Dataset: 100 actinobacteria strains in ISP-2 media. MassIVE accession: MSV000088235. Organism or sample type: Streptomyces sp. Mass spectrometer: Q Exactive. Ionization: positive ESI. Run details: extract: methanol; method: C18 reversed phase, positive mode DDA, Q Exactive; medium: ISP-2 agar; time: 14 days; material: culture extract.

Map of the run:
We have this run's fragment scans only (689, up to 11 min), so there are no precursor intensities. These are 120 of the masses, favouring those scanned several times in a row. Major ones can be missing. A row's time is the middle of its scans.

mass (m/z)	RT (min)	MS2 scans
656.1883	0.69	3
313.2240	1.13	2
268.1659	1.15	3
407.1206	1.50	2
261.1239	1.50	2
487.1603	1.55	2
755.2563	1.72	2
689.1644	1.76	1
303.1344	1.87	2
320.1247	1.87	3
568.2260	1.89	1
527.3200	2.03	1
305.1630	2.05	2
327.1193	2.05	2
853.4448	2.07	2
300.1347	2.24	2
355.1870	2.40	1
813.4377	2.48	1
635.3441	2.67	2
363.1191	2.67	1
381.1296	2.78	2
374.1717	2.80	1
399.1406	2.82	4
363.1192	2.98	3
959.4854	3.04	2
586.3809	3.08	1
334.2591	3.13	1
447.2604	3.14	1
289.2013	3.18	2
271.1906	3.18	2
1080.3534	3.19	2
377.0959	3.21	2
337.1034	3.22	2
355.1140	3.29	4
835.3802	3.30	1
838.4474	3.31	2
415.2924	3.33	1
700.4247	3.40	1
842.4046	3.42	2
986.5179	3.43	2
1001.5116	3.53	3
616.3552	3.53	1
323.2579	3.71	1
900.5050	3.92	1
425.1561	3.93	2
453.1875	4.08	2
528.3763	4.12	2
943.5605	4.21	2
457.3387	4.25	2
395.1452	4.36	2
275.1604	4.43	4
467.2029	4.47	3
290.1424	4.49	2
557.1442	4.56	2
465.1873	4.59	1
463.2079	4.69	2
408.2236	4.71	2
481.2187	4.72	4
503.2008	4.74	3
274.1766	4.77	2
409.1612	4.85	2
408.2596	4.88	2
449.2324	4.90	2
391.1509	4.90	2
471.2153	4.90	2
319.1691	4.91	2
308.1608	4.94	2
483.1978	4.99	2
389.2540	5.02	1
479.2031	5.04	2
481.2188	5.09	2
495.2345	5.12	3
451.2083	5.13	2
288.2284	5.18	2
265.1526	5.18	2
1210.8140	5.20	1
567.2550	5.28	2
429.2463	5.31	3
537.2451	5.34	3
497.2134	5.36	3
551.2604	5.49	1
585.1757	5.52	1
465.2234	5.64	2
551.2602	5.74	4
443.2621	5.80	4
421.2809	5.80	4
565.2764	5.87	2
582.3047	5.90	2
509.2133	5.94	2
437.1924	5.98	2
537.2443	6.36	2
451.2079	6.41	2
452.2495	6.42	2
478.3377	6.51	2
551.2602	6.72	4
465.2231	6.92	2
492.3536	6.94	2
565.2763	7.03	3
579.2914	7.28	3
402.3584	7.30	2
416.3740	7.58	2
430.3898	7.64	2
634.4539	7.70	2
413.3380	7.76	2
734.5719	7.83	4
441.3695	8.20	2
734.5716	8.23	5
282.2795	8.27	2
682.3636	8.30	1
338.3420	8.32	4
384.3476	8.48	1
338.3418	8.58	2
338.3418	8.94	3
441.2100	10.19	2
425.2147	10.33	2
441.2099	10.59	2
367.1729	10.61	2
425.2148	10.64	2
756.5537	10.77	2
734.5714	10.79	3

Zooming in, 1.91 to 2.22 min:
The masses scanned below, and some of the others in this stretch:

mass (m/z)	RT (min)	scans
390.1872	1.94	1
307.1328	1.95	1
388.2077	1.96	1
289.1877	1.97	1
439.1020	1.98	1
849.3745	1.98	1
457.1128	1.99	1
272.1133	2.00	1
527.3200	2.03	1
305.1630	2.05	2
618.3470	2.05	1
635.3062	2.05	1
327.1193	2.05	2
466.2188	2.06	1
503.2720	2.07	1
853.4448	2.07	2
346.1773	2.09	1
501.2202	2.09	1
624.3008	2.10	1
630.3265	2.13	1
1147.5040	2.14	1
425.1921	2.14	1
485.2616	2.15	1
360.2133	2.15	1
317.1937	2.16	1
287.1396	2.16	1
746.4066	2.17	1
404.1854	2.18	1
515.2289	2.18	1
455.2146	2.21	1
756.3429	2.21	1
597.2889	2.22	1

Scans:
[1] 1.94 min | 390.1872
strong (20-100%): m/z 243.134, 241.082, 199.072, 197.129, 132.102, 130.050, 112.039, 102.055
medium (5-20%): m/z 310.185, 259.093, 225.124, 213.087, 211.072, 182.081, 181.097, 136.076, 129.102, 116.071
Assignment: C16H28N3O8+; most likely C16H27N3O8 as [M+H]+. No structure assigned.
Fragment ions: m/z 102.055 C4H8NO2+; m/z 112.039 C5H6NO2+; m/z 116.071 C5H10NO2+; m/z 129.102 C6H13N2O+; m/z 130.050 C5H8NO3+; m/z 132.102 C6H14NO2+; m/z 136.076 C8H10NO+; m/z 181.097 C9H13N2O2+; m/z 182.081 C9H12NO3+; m/z 197.129 C10H17N2O2+ (loss of C6H11NO6); m/z 199.072 C8H11N2O4+ (loss of C8H17NO4); m/z 211.072 C9H11N2O4+ (loss of C7H17NO4); m/z 213.087 C9H13N2O4+ (loss of C7H15NO4); m/z 225.124 C11H17N2O3+ (loss of C5H11NO5); m/z 241.082 C10H13N2O5+ (loss of C6H15NO3); m/z 243.134 C11H19N2O4+ (loss of C5H9NO4); m/z 259.093 C10H15N2O6+ (loss of C6H13NO2)

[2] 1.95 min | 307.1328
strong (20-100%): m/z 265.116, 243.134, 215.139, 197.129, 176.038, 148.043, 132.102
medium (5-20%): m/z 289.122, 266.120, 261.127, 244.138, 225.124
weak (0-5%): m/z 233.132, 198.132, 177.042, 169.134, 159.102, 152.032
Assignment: C12H23N2O5S+; most likely C12H22N2O5S as [M+H]+. No structure assigned. Class: Carboxylic acids and derivatives.
Fragment ions: m/z 132.102 C6H14NO2+ (loss of C6H9NO3S); m/z 148.043 C5H10NO2S+ (loss of C7H13NO3); m/z 159.102 C8H15O3+ (loss of C4H8N2O2S); m/z 176.038 C6H10NO3S+ (loss of C6H13NO2); m/z 197.129 C10H17N2O2+ (loss of C2H6O3S); m/z 215.139 C10H19N2O3+ (loss of C2H4O2S); m/z 225.124 C11H17N2O3+; m/z 233.132 C10H21N2O2S+ (loss of C2H2O3); m/z 243.134 C11H19N2O4+ (loss of CH4OS); m/z 261.127 C11H21N2O3S+ (loss of CH2O2); m/z 289.122 C12H21N2O4S+ (loss of H2O)

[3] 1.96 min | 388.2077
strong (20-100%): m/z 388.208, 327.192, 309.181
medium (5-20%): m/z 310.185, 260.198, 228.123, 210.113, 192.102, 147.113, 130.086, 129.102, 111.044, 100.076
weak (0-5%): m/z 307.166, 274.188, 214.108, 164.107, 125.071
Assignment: C17H30N3O7+; most likely C17H29N3O7 as [M+H]+. No structure assigned. A better scan would help confirm this.
Fragment ions: m/z 100.076 C5H10NO+; m/z 111.044 C6H7O2+; m/z 125.071 C6H9N2O+; m/z 129.102 C6H13N2O+; m/z 130.086 C6H12NO2+; m/z 147.113 C6H15N2O2+; m/z 192.102 C11H14NO2+ (loss of C6H16N2O5); m/z 210.113 C11H16NO3+ (loss of C6H14N2O4); m/z 228.123 C11H18NO4+ (loss of C6H12N2O3); m/z 260.198 C12H26N3O3+ (loss of C5H4O4); m/z 307.166 C16H23N2O4+; m/z 309.181 C16H25N2O4+ (loss of CH5NO3); m/z 327.192 C16H27N2O5+ (loss of CH3NO2); m/z 388.208 C17H30N3O7+ (precursor)

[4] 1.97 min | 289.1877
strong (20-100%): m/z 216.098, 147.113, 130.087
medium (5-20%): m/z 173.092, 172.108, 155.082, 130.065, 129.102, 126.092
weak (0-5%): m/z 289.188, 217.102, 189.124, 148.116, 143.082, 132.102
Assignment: Tentative composition C12H25N4O4+.
Fragment ions: m/z 126.092 C7H12NO+ (loss of C5H13N3O3); m/z 129.102 C6H13N2O+ (loss of C6H12N2O3); m/z 130.065 C9H8N+; m/z 130.087 C6H12NO2+ (loss of C6H13N3O2); m/z 147.113 C6H15N2O2+ (loss of C6H10N2O2); m/z 155.082 C7H11N2O2+ (loss of C5H14N2O2); m/z 172.108 C7H14N3O2+ (loss of C5H11NO2); m/z 173.092 C7H13N2O3+ (loss of C5H12N2O); m/z 216.098 C8H14N3O4+ (loss of C4H11N); m/z 289.188 C12H25N4O4+ (precursor)
Structure candidates for C12H24N4O4 [M+H]+, most likely first: 0.14 alanylalanyllysine, CC(N)C(=O)NC(C)C(=O)NC(CCCCN)C(=O)O; 0.86 none of these

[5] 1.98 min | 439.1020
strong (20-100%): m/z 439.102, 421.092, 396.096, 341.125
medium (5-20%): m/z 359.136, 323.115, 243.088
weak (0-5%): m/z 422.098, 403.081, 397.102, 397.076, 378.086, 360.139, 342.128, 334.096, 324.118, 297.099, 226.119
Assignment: C17H20N4O8P+; most likely C17H19N4O8P as [M+H]+. No structure assigned.
Fragment ions: m/z 226.119 C10H16N3O3+; m/z 323.115 C15H20N2O4P+ (loss of C2N2O4); m/z 334.096 C15H17N3O4P+ (loss of C2H3NO4); m/z 341.125 C17H17N4O4+ (loss of H3PO4); m/z 359.136 C17H19N4O5+ (loss of HPO3); m/z 396.096 C16H19N3O7P+ (loss of HNCO); m/z 403.081 C17H16N4O6P+ (loss of 2 H2O); m/z 421.092 C17H18N4O7P+ (loss of H2O); m/z 439.102 C17H20N4O8P+ (precursor)
Structure candidates for C17H19N4O8P [M+H]+, most likely first: 0.14 Cc1cc2nc3c(O)nc(=O)nc-3n(CC(O)C(O)C3COP(=O)(O)O3)c2cc1C; 0.86 none of these

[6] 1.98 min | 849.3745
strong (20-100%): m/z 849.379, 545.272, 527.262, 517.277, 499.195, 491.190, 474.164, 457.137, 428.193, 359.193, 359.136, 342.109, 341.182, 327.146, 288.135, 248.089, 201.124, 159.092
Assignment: Tentative composition C40H57N4O16+. This ion alone may not settle the call.
Fragment ions: m/z 159.092 C10H11N2+; m/z 201.124 C9H17N2O3+; m/z 248.089 C8H14N3O6+; m/z 288.135 C15H18N3O3+; m/z 327.146 C17H19N4O3+; m/z 342.109 C17H16N3O5+; m/z 359.136 C17H19N4O5+; m/z 359.193 C15H27N4O6+; m/z 428.193 C20H30NO9+; m/z 457.137 C21H21N4O8+; m/z 474.164 C23H26N2O9+•; m/z 499.195 C27H31O9+; m/z 849.379 C40H57N4O16+ (precursor)

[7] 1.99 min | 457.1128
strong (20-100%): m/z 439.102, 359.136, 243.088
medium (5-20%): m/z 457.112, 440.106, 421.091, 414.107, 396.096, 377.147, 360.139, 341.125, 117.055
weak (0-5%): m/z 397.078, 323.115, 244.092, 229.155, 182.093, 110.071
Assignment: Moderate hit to flavin mononucleotide, Cc1cc2nc3c(O)nc(=O)nc-3n(CC(O)C(O)C(O)COP(=O)(O)O)c2cc1C; C17H21N4O9P as [M+H]+. The formula is firmer than the structure.
Fragment ions: m/z 323.115 C15H20N2O4P+ (loss of C2H2N2O5); m/z 341.125 C15H22N2O5P+ (loss of C2N2O4); m/z 359.136 C17H19N4O5+ (loss of H3PO4); m/z 396.096 C16H19N3O7P+ (loss of CH3NO2); m/z 421.091 C17H18N4O7P+ (loss of 2 H2O); m/z 439.102 C17H20N4O8P+ (loss of H2O); m/z 457.112 C17H22N4O9P+ (precursor)

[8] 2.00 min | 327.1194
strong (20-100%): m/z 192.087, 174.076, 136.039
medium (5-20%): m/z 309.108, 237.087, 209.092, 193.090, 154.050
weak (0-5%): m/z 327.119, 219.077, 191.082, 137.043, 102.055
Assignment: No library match. Tentative formulas, best first: C14H19N2O7+, score 0.74. The first would be C14H18N2O7 as [M+H]+. If C14H19N2O7+: fragment formulas: 309.108 C14H17N2O6+, 237.087 C11H13N2O4+, 209.092 C10H13N2O3+, 192.087 C7H14NO5+, 174.076 C7H12NO4+, 154.050 C7H8NO3+, 136.039 C7H6NO2+. Losses from the precursor: H2O to 309.108.

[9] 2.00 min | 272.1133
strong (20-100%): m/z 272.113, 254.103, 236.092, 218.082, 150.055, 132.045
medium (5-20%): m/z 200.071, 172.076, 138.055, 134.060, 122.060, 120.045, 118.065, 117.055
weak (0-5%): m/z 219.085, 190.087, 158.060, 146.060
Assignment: Tentatively O=C(O)c1ccccc1NCC(O)C(O)C(O)CO (C12H17NO6, [M+H]+). Class: Benzene and substituted derivatives.
Fragment ions: m/z 117.055 C5H9O3+ (loss of C7H9NO3); m/z 118.065 C8H8N+ (loss of C4H10O6); m/z 120.045 C7H6NO+ (loss of C5H12O5); m/z 122.060 C7H8NO+ (loss of C5H10O5); m/z 132.045 C8H6NO+; m/z 134.060 C8H8NO+ (loss of C4H10O5); m/z 138.055 C7H8NO2+ (loss of C5H10O4); m/z 146.060 C9H8NO+; m/z 150.055 C8H8NO2+ (loss of C4H10O4); m/z 172.076 C11H10NO+; m/z 200.071 C12H10NO2+; m/z 218.082 C12H12NO3+ (loss of 3 H2O); m/z 236.092 C12H14NO4+ (loss of 2 H2O); m/z 254.103 C12H16NO5+ (loss of H2O); m/z 272.113 C12H18NO6+ (precursor)
Structure candidates for C12H17NO6 [M+H]+, most likely first: 0.69 O=C(O)c1ccccc1NCC(O)C(O)C(O)CO; 0.31 none of these

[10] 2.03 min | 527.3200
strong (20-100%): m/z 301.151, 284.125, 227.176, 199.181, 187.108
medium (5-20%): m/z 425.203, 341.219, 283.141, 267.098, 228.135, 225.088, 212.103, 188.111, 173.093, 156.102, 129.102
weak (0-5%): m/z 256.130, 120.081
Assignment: C24H43N6O7+; most likely C24H42N6O7 as [M+H]+. No structure assigned. Class: Polypeptides.
Fragment ions: m/z 120.081 C8H10N+; m/z 129.102 C6H13N2O+; m/z 156.102 C8H14NO2+; m/z 173.093 C7H13N2O3+; m/z 187.108 C8H15N2O3+; m/z 199.181 C11H23N2O+; m/z 212.103 C9H14N3O3+; m/z 227.176 C12H23N2O2+; m/z 228.135 C10H18N3O3+; m/z 283.141 C12H19N4O4+; m/z 284.125 C12H18N3O5+; m/z 301.151 C12H21N4O5+; m/z 341.219 C16H29N4O4+ (loss of C8H14N2O3); m/z 425.203 C19H29N4O7+ (loss of C5H14N2)

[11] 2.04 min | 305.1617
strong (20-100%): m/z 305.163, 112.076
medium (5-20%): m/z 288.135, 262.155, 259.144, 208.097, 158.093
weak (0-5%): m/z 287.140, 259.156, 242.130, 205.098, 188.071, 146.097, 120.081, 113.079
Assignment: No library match. Tentative formulas, best first: C15H21N4O3+, score 0.79; C18H22N2NaO+, score 0.09. The first would be C15H20N4O3 as [M+H]+. If C15H21N4O3+: assigned ions: 288.135 C15H18N3O3+, 262.155 C14H20N3O2+, 259.156 C14H19N4O+, 208.097 C11H14NO3+, 158.093 C6H12N3O2+, 112.076 C6H10NO+. Losses from the precursor: HNCO to 262.155.

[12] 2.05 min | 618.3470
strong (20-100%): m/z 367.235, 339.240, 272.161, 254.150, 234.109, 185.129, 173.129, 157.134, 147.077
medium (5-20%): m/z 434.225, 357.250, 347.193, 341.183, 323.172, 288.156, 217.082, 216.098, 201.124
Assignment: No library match. No formula scored well. Fragments with one fitting formula: 157.134 C8H17N2O+, 147.077 C5H11N2O3+.

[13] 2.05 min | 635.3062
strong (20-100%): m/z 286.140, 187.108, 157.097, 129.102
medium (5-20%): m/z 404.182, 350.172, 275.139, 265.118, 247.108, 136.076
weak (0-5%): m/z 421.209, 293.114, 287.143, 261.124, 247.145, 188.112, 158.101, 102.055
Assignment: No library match. No formula scored well. Fragments with one fitting formula: 136.076 C8H10NO+, 129.102 C6H13N2O+.

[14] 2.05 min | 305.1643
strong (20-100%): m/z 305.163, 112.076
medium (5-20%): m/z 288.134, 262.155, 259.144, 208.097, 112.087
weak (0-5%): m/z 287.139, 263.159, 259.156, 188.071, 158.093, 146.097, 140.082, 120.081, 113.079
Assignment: Tentative composition C20H21N2O+.
Fragment ions: m/z 112.076 C6H10NO+ (loss of C14H11N); m/z 305.163 C20H21N2O+ (precursor)

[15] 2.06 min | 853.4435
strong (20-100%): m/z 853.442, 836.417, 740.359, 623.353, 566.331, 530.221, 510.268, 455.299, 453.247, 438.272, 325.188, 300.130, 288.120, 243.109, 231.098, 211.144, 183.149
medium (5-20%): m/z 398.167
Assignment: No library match. No formula scored well. Losses from the precursor: NH3 to 836.417.

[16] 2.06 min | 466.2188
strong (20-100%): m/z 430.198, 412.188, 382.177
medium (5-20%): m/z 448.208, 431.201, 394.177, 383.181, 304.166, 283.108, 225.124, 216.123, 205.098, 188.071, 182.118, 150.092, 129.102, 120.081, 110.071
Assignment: C22H32N3O8+; most likely C22H31N3O8 as [M+H]+. No structure assigned.
Fragment ions: m/z 110.071 C5H8N3+; m/z 120.081 C8H10N+; m/z 129.102 C6H13N2O+; m/z 150.092 C9H12NO+; m/z 182.118 C10H16NO2+; m/z 188.071 C11H10NO2+; m/z 205.098 C11H13N2O2+; m/z 216.123 C10H18NO4+; m/z 225.124 C11H17N2O3+; m/z 304.166 C16H22N3O3+ (loss of C6H10O5); m/z 382.177 C21H24N3O4+; m/z 394.177 C22H24N3O4+; m/z 412.188 C22H26N3O5+ (loss of 3 H2O); m/z 430.198 C22H28N3O6+ (loss of 2 H2O); m/z 448.208 C22H30N3O7+ (loss of H2O)

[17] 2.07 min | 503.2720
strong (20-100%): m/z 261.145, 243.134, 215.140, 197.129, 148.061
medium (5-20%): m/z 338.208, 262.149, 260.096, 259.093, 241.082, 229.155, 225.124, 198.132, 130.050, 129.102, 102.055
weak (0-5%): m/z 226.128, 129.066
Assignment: C22H39N4O9+; most likely C22H38N4O9 as [M+H]+. No structure assigned.
Fragment ions: m/z 102.055 C4H8NO2+; m/z 129.066 C5H9N2O2+; m/z 129.102 C6H13N2O+; m/z 130.050 C5H8NO3+; m/z 148.061 C5H10NO4+; m/z 197.129 C10H17N2O2+; m/z 215.140 C10H19N2O3+; m/z 225.124 C11H17N2O3+; m/z 229.155 C11H21N2O3+; m/z 241.082 C10H13N2O5+; m/z 243.134 C11H19N2O4+; m/z 259.093 C10H15N2O6+; m/z 261.145 C11H21N2O5+; m/z 338.208 C17H28N3O4+ (loss of C5H11NO5)

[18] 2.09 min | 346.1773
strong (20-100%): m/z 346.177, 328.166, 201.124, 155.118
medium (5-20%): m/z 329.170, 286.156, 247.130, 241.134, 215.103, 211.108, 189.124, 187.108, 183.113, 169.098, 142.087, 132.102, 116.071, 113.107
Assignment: C18H24N3O4+; most likely C18H23N3O4 as [M+H]+. No structure assigned. Class: Carboxylic acids and derivatives.
Fragment ions: m/z 113.107 C6H13N2+; m/z 116.071 C5H10NO2+; m/z 132.102 C6H14NO2+; m/z 142.087 C7H12NO2+; m/z 155.118 C8H15N2O+ (loss of C10H9NO3); m/z 169.098 C8H13N2O2+ (loss of C10H11NO2); m/z 183.113 C9H15N2O2+ (loss of C9H9NO2); m/z 187.108 C8H15N2O3+ (loss of C10H9NO); m/z 189.124 C8H17N2O3+ (loss of C10H7NO); m/z 201.124 C9H17N2O3+ (loss of C9H7NO); m/z 211.108 C10H15N2O3+ (loss of C8H9NO); m/z 215.103 C9H15N2O4+ (loss of C9H9N); m/z 241.134 C15H17N2O+ (loss of C3H7NO3); m/z 286.156 C16H20N3O2+ (loss of C2H4O2); m/z 328.166 C18H22N3O3+ (loss of H2O); m/z 346.177 C18H24N3O4+ (precursor)

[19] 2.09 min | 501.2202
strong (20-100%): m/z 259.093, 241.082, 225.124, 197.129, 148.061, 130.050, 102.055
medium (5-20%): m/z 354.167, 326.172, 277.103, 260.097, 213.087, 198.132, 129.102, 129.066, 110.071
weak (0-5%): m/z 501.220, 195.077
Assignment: C21H33N4O10+; most likely C21H32N4O10 as [M+H]+. No structure assigned. Class: Polypeptides.
Fragment ions: m/z 102.055 C4H8NO2+; m/z 110.071 C5H8N3+; m/z 129.066 C5H9N2O2+; m/z 129.102 C6H13N2O+; m/z 130.050 C5H8NO3+; m/z 148.061 C5H10NO4+; m/z 195.077 C9H11N2O3+; m/z 197.129 C10H17N2O2+; m/z 213.087 C9H13N2O4+; m/z 225.124 C11H17N2O3+; m/z 241.082 C10H13N2O5+; m/z 259.093 C10H15N2O6+; m/z 277.103 C10H17N2O7+; m/z 326.172 C15H24N3O5+ (loss of C6H9NO5); m/z 354.167 C16H24N3O6+ (loss of C5H9NO4); m/z 501.220 C21H33N4O10+ (precursor)
Structure candidates for C21H32N4O10 [M+H]+, most likely first: 0.08 CC(C)CC(NC(=O)C1CCC(=O)N1)C(=O)NC(CCC(=O)O)C(=O)NC(CCC(=O)O)C(=O)O (in silico); 0.07 CCC(C)C(NC(=O)C1CCC(=O)N1)C(=O)NC(CCC(=O)O)C(=O)NC(CCC(=O)O)C(=O)O (in silico); 0.85 none of these

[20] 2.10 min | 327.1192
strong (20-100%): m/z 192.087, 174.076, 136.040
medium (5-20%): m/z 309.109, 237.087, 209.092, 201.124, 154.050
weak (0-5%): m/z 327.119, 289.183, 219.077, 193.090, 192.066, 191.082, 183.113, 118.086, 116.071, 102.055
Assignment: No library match. Tentative formulas, best first: C14H19N2O7+, score 0.79. The first would be C14H18N2O7 as [M+H]+. If C14H19N2O7+: assigned ions: 309.109 C14H17N2O6+, 237.087 C11H13N2O4+, 209.092 C10H13N2O3+, 192.087 C7H14NO5+, 183.113 C9H15N2O2+, 174.076 C7H12NO4+, 154.050 C7H8NO3+, 136.040 C7H6NO2+, 116.071 C5H10NO2+. Losses from the precursor: H2O to 309.109.

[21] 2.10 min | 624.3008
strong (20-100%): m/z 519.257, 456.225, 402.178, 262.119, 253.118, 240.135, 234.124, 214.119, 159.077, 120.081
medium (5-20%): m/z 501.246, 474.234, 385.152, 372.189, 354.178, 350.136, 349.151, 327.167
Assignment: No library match. No formula scored well. Fragments with one fitting formula: 120.081 C8H10N+. Possible markers: 120.081 (phenylalanine immonium).

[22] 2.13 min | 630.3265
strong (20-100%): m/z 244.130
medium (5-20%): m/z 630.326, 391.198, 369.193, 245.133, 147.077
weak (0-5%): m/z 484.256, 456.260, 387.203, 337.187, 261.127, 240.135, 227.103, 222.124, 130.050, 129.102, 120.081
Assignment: C30H44N7O8+; most likely C30H43N7O8 as [M+H]+. No structure assigned.
Fragment ions: m/z 147.077 C5H11N2O3+; m/z 369.193 C20H25N4O3+; m/z 391.198 C19H27N4O5+; m/z 630.326 C30H44N7O8+ (precursor)
Structure candidates for C30H43N7O8 [M+H]+, most likely first: 0.23 NCCCCC(NC(=O)C1CCC(=O)N1)C(=O)NC(Cc1ccccc1)C(=O)N1CCCC1C(=O)NC(CCC(N)=O)C(=O)O (in silico); 0.77 none of these

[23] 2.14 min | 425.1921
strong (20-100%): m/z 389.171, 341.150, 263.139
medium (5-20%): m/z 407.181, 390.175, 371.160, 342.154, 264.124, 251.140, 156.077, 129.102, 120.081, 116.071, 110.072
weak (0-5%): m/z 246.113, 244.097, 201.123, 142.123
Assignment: C20H29N2O8+; most likely C20H28N2O8 as [M+H]+. No structure assigned.
Fragment ions: m/z 116.071 C5H10NO2+; m/z 120.081 C8H10N+; m/z 129.102 C6H13N2O+; m/z 142.123 C8H16NO+; m/z 201.123 C9H17N2O3+; m/z 251.140 C13H19N2O3+ (loss of C7H10O5); m/z 263.139 C14H19N2O3+ (loss of C6H10O5); m/z 264.124 C14H18NO4+ (loss of C6H11NO4); m/z 341.150 C19H21N2O4+; m/z 371.160 C20H23N2O5+ (loss of 3 H2O); m/z 389.171 C20H25N2O6+ (loss of 2 H2O); m/z 407.181 C20H27N2O7+ (loss of H2O)
Structure candidates for C20H28N2O8 [M+H]+, most likely first: 0.16 O=C(CNC(Cc1ccccc1)C(=O)N1CCCC1C(=O)O)C(O)C(O)C(O)CO (in silico); 0.03 O=C(O)C1CCCN1C(=O)C(Cc1ccccc1)NCC1(O)OC(CO)C(O)C1O (in silico); 0.81 none of these

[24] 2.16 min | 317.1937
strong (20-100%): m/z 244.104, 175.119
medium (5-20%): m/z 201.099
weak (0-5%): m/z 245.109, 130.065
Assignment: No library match. No formula scored well.

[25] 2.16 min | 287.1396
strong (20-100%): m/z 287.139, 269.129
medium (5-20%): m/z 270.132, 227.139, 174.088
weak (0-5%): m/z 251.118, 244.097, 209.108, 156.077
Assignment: Tentative composition C16H19N2O3+.
Fragment ions: m/z 269.129 C16H17N2O2+ (loss of H2O); m/z 287.139 C16H19N2O3+ (precursor)
Structure candidates for C16H18N2O3 [M+H]+, most likely first: 0.12 OCC(O)C(O)CCc1nccc2c1[nH]c1ccccc12 (in silico); 0.05 Epiisopiloturine, Cn1cnc(CC2COC(=O)C2C(O)c2ccccc2)c1; 0.04 Pilosine, Cn1cncc1CC1COC(=O)C1C(O)c1ccccc1; 0.79 none of these

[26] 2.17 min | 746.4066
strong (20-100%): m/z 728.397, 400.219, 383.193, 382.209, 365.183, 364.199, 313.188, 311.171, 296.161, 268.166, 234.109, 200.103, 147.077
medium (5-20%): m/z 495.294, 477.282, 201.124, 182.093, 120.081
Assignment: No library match. No formula scored well. Losses from the precursor: H2O to 728.397. Fragments with one fitting formula: 120.081 C8H10N+. Possible markers: 120.081 (phenylalanine immonium).

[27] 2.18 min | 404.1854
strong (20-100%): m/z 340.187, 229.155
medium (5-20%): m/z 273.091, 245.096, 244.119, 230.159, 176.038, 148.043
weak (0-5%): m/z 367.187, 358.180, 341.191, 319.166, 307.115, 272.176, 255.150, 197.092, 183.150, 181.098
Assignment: C17H30N3O6S+; most likely C17H29N3O6S as [M+H]+. No structure assigned.
Fragment ions: m/z 148.043 C5H10NO2S+; m/z 176.038 C6H10NO3S+; m/z 183.150 C10H19N2O+; m/z 229.155 C11H21N2O3+ (loss of C6H9NO3S); m/z 244.119 C11H18NO5+ (loss of C6H12N2OS); m/z 245.096 C10H17N2O3S+ (loss of C7H13NO3); m/z 273.091 C11H17N2O4S+ (loss of C6H13NO2); m/z 340.187 C16H26N3O5+ (loss of CH4OS); m/z 358.180 C16H28N3O4S+ (loss of CH2O2)
Structure candidates for C17H29N3O6S [M+H]+, most likely first: 0.07 CCC(C)C(NC(=O)C1CCCN1C(=O)C(CCS(C)=O)NC=O)C(=O)O (in silico); 0.05 CC(C)CC(NC(=O)C1CCCN1C(=O)C(CCS(C)=O)NC=O)C(=O)O (in silico); 0.88 none of these

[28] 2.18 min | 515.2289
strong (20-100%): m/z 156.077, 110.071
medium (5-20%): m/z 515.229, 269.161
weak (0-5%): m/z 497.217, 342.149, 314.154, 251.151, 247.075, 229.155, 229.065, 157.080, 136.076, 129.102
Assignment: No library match. Tentative formulas, best first: C29H31N4O5+, score 0.19.

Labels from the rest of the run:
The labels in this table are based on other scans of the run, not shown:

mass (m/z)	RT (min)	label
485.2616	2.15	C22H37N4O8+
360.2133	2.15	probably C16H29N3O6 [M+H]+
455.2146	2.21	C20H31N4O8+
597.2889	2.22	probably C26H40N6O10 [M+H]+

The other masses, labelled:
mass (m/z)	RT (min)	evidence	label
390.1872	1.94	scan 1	probably C16H27N3O8 [M+H]+
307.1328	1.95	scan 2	probably C12H22N2O5S [M+H]+
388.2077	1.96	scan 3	probably C17H29N3O7 [M+H]+
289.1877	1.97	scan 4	tentatively C12H25N4O4+
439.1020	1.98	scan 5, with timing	probably [M+H-H2O]+ of the molecule that gives 457.1128 (tentatively flavin mononucleotide or an isomer)
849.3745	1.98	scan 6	tentatively C40H57N4O16+
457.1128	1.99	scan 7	tentatively flavin mononucleotide or an isomer, C17H21N4O9P [M+H]+
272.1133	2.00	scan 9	tentatively O=C(O)c1ccccc1NCC(O)C(O)C(O)CO, C12H17NO6 [M+H]+
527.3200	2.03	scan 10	probably C24H42N6O7 [M+H]+
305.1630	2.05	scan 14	tentatively C20H21N2O+
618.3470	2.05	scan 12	unlabelled
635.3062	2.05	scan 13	unlabelled
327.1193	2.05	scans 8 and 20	unlabelled
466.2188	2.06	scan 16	probably C22H31N3O8 [M+H]+
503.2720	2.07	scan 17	probably C22H38N4O9 [M+H]+
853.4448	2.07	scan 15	unlabelled
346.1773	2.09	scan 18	probably C18H23N3O4 [M+H]+
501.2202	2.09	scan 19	probably C21H32N4O10 [M+H]+
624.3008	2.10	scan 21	unlabelled
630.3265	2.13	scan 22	probably C30H43N7O8 [M+H]+
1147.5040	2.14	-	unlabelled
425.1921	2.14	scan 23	probably C20H28N2O8 [M+H]+
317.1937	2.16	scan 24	unlabelled
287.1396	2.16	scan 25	tentatively C16H19N2O3+
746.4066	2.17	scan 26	unlabelled
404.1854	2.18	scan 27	probably C17H29N3O6S [M+H]+
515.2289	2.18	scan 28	unlabelled
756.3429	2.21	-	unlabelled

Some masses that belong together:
- At 1.99 min, 2 masses probably come from one molecule, tentatively flavin mononucleotide or an isomer (C17H21N4O9P): 457.1128 [M+H]+ and 439.1020 [M+H-H2O]+.